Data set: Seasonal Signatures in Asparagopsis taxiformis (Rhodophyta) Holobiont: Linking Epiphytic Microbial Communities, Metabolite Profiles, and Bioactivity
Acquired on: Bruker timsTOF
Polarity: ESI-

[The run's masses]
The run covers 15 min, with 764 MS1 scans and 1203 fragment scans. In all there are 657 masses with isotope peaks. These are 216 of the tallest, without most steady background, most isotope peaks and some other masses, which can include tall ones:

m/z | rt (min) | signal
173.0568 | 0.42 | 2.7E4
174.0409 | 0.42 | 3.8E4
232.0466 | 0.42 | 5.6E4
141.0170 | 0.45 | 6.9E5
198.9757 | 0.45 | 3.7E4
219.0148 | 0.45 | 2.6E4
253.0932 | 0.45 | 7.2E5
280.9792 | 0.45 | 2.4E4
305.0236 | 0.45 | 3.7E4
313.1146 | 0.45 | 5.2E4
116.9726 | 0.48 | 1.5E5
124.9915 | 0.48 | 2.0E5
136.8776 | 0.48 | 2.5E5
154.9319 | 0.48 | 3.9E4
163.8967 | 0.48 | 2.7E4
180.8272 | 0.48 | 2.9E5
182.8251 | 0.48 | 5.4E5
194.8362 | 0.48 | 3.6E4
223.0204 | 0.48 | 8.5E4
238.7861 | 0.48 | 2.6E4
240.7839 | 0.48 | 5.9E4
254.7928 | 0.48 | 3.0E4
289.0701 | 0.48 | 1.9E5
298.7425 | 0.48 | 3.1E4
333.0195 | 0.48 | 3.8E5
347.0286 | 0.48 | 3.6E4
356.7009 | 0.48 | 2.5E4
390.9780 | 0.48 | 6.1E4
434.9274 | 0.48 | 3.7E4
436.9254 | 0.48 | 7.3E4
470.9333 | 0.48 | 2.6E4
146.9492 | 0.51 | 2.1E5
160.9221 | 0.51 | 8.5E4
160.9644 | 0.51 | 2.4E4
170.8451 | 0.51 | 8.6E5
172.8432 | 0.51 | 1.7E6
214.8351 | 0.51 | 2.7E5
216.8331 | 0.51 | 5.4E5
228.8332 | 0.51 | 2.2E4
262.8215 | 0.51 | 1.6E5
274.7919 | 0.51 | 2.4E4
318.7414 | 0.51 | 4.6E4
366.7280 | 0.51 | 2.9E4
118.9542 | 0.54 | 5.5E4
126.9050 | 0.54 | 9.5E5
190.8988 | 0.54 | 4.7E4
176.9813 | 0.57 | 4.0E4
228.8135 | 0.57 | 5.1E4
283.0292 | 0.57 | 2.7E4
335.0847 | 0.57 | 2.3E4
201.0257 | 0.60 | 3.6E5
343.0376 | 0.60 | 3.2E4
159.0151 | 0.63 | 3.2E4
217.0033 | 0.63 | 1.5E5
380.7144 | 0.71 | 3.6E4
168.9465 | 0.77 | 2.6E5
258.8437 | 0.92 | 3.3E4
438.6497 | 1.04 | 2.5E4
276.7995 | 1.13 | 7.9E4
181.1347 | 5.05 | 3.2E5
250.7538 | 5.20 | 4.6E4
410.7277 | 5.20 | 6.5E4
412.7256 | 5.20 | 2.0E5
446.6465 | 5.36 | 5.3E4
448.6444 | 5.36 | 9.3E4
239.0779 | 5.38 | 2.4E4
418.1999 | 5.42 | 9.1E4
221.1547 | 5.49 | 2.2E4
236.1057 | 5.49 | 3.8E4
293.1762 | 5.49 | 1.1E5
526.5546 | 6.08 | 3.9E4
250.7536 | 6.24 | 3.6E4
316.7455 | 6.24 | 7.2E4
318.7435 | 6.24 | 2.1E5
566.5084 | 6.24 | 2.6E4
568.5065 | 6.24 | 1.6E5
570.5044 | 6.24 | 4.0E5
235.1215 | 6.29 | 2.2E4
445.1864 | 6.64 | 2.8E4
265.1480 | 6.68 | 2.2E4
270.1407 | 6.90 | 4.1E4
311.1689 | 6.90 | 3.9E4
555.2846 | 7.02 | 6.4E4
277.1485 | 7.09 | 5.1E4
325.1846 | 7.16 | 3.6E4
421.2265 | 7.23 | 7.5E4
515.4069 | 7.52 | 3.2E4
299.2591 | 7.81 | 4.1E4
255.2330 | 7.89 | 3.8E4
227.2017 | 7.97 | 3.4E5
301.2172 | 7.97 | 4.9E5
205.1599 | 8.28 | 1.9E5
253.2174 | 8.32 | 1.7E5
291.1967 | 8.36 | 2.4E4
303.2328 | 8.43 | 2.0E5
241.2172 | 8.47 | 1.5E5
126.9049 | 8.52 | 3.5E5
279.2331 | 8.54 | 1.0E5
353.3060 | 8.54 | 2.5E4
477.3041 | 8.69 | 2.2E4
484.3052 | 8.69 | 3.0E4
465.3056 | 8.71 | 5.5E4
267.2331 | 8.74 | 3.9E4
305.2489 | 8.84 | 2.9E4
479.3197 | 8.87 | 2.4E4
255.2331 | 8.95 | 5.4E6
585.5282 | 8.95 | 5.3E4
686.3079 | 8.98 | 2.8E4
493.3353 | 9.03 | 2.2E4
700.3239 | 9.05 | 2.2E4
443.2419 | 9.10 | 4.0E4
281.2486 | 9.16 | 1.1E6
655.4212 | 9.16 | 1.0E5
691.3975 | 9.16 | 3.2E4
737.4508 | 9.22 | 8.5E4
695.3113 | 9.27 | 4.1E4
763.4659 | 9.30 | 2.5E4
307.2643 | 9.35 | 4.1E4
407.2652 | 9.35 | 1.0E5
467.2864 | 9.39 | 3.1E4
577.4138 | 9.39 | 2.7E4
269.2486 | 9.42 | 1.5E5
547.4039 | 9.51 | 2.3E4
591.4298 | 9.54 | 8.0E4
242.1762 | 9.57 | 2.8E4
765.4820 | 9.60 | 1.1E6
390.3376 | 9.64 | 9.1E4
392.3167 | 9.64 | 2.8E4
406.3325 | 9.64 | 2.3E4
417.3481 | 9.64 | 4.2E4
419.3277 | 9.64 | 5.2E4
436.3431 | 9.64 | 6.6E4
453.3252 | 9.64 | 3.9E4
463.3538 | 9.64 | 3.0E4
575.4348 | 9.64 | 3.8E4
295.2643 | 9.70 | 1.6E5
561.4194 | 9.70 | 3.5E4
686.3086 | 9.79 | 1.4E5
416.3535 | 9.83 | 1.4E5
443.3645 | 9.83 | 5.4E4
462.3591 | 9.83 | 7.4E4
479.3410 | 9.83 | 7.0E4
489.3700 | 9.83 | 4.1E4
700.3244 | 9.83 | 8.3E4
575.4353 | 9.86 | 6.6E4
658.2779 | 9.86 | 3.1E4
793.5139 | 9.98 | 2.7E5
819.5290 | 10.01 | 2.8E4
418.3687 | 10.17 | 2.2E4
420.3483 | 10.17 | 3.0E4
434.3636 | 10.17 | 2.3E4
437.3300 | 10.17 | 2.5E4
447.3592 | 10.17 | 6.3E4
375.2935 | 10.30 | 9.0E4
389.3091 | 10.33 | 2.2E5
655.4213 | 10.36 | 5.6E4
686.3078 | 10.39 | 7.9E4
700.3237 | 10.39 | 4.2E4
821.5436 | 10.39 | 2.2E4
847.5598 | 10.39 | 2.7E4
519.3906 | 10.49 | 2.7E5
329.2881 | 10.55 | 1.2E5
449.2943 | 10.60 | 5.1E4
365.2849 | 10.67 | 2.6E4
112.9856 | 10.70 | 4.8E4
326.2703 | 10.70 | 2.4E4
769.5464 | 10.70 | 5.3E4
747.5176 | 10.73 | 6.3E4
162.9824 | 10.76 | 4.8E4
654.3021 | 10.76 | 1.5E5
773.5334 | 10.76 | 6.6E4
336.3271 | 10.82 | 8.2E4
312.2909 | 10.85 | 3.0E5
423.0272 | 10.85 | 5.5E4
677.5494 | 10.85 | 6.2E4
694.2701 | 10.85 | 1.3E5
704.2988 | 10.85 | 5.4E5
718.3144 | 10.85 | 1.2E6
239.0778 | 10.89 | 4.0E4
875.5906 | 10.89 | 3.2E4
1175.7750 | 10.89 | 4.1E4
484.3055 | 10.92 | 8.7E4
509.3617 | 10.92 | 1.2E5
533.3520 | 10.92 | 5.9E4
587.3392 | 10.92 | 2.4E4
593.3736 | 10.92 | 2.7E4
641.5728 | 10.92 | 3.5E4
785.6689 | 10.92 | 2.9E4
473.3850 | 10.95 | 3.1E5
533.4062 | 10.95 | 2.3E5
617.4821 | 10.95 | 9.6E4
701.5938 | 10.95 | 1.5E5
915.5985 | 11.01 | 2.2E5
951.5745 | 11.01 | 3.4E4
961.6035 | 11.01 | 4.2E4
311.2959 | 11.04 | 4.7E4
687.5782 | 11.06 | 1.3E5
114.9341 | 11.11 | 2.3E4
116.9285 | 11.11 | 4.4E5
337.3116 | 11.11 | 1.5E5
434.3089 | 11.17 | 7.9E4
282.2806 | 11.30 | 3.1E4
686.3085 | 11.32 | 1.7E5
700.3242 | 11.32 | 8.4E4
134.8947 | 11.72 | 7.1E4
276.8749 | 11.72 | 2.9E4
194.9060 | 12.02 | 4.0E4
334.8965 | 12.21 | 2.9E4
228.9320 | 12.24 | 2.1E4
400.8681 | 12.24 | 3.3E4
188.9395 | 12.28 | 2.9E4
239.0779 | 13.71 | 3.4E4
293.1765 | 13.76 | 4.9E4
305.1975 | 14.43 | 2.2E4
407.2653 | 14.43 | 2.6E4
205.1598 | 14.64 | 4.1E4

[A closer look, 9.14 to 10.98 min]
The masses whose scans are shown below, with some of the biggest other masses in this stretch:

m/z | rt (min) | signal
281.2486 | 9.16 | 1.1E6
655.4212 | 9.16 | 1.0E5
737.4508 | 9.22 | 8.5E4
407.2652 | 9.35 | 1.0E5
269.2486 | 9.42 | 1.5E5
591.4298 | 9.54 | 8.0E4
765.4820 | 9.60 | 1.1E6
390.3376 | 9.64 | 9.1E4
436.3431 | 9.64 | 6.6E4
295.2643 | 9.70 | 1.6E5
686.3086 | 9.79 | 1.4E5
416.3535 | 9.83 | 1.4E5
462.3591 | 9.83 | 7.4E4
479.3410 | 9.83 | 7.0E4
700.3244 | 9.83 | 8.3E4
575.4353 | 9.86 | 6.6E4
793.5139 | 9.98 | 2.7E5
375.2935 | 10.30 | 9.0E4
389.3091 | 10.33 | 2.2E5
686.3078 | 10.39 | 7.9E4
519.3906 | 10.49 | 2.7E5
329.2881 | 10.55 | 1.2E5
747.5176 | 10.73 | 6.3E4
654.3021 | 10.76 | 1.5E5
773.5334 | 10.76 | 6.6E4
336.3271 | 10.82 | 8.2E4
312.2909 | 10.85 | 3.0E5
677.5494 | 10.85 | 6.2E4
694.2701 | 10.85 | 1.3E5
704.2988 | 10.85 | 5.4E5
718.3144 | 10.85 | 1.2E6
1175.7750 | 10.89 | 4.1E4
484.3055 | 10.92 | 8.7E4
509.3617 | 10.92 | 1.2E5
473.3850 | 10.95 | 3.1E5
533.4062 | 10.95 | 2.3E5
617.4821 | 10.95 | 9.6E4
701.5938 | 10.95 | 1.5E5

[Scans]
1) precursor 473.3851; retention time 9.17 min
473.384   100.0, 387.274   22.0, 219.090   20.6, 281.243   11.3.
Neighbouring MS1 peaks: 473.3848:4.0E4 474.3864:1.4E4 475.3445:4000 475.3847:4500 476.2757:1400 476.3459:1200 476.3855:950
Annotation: Tentative composition C27H53O6-. Another ion of the same compound would help confirm this.

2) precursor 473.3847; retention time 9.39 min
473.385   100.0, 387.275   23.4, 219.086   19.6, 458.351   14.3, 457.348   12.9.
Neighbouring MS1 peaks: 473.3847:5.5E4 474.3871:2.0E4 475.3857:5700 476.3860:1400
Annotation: Tentative composition C27H53O6-. Another ion of the same compound would help confirm this.

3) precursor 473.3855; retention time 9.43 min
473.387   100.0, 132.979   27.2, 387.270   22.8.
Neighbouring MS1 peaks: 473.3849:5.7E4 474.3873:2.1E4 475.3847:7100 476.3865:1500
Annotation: Tentative composition C27H53O6-. Another ion of the same compound would help confirm this.

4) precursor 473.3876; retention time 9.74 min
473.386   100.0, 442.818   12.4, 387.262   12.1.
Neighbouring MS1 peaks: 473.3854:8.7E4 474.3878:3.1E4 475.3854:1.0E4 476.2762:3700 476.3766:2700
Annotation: Tentative composition C27H53O6-. Another ion of the same compound would help confirm this.

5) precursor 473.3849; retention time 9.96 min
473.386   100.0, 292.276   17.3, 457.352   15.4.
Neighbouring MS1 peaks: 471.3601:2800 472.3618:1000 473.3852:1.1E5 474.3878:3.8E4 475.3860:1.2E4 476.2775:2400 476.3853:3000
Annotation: Tentative composition C27H53O6-. Another ion of the same compound would help confirm this.
Assigned peaks: 457.352: C26H49O6- loss of CH4 | 473.386: C27H53O6- (precursor)

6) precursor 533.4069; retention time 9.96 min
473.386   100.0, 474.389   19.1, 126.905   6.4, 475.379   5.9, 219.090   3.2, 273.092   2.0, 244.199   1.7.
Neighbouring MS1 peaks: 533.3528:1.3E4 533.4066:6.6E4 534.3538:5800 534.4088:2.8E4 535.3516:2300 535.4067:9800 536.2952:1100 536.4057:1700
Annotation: Mass differences fit C2H4O2 to 473.386. Ranked ion formulas (unconfirmed): C30H53N4O4- 0.08.

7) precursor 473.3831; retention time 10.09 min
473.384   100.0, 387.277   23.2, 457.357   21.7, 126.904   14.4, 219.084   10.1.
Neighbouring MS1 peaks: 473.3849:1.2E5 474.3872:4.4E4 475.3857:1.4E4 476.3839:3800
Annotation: Tentative composition C27H53O6-. Another ion of the same compound would help confirm this.

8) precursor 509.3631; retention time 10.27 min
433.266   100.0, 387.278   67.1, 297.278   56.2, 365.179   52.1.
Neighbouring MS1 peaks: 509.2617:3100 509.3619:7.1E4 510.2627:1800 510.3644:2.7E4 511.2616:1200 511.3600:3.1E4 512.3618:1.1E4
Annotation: Tentative composition C27H54ClO6-. Another ion of the same compound would help confirm this. Some main peaks are unassigned, so the spectrum may be mixed.

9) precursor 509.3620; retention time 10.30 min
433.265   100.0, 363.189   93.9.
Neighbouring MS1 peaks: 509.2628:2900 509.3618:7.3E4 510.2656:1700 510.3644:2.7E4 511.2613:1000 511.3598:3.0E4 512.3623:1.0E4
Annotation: Tentative composition C27H54ClO6-. Another ion of the same compound would help confirm this. Some main peaks are unassigned, so the spectrum may be mixed.

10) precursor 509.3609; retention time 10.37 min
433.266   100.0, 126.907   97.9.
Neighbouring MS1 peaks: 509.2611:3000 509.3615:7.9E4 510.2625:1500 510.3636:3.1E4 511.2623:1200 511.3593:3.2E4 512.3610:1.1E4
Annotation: Tentative composition C27H54ClO6-. Another ion of the same compound would help confirm this. Some main peaks are unassigned, so the spectrum may be mixed.

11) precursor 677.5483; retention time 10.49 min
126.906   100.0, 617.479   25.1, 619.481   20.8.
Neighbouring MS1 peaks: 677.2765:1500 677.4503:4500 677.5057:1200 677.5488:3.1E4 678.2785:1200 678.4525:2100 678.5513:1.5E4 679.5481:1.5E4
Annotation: Likely inorganic or metal-containing ion. This scan alone may not settle the call.

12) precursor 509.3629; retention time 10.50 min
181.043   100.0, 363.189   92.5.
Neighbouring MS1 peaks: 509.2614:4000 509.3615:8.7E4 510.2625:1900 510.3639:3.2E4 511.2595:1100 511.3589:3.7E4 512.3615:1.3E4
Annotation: Tentative composition C27H54ClO6-. Another ion of the same compound would help confirm this.
Assigned peaks: 181.043: C10H10ClO-

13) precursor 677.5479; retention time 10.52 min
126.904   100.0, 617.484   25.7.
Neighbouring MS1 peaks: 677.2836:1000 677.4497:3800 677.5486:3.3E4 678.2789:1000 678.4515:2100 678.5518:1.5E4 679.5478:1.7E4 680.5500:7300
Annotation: Likely inorganic or metal-containing ion. This scan alone may not settle the call.

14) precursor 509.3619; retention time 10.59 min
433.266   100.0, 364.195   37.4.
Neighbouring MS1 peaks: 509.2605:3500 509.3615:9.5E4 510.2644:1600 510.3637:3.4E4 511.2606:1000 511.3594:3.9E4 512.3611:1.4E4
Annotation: Tentative composition C33H49O4-. This scan alone may not settle the call. Some main peaks are unassigned, so the spectrum may be mixed.

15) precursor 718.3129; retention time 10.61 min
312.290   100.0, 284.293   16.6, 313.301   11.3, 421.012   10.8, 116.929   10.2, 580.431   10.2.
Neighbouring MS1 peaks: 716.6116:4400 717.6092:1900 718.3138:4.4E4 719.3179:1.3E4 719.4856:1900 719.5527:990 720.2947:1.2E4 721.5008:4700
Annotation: Ranked ion formulas (unconfirmed): C29H52NO19- 0.14.

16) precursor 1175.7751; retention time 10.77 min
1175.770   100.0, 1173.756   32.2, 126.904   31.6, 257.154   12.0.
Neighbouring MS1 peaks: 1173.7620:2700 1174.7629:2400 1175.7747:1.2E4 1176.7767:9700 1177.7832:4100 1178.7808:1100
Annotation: Tentative composition C66H112O15P-.

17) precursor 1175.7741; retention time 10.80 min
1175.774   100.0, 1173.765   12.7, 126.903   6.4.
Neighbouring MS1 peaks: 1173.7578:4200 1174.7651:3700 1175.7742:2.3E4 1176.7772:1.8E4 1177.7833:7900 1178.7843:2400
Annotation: Tentative composition C66H112O15P-. This scan alone may not settle the call.

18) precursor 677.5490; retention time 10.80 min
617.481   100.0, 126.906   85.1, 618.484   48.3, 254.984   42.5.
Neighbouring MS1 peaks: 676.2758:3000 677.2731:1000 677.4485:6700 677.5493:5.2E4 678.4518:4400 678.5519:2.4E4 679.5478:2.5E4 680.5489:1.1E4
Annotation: Likely inorganic or metal-containing ion. This scan alone may not settle the call.

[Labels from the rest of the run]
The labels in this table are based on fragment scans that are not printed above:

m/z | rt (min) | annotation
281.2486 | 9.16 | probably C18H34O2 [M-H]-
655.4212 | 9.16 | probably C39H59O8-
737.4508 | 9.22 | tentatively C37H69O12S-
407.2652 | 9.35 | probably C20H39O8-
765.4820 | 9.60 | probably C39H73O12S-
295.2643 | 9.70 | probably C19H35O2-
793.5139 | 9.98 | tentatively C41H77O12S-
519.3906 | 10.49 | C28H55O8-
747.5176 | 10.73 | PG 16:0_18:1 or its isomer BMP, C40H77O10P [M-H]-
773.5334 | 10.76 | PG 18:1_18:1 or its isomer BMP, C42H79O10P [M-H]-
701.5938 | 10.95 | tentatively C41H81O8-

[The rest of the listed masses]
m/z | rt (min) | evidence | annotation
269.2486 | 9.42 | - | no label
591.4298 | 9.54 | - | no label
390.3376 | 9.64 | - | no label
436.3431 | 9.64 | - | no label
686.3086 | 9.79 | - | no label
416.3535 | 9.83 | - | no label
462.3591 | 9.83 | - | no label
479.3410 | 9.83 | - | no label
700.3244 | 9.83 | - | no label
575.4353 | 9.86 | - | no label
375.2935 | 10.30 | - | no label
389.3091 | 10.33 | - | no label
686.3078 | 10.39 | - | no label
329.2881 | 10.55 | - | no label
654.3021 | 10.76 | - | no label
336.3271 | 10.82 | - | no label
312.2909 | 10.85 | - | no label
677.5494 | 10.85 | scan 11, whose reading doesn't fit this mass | no label
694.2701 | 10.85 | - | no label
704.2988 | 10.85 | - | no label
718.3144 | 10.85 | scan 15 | no label
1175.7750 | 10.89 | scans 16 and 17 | tentatively C66H112O15P-
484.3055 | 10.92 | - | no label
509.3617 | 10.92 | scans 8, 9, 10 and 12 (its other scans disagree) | tentatively C27H54ClO6- (the spectrum may be mixed)
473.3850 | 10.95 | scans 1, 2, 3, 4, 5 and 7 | tentatively C27H53O6-
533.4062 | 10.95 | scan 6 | no label
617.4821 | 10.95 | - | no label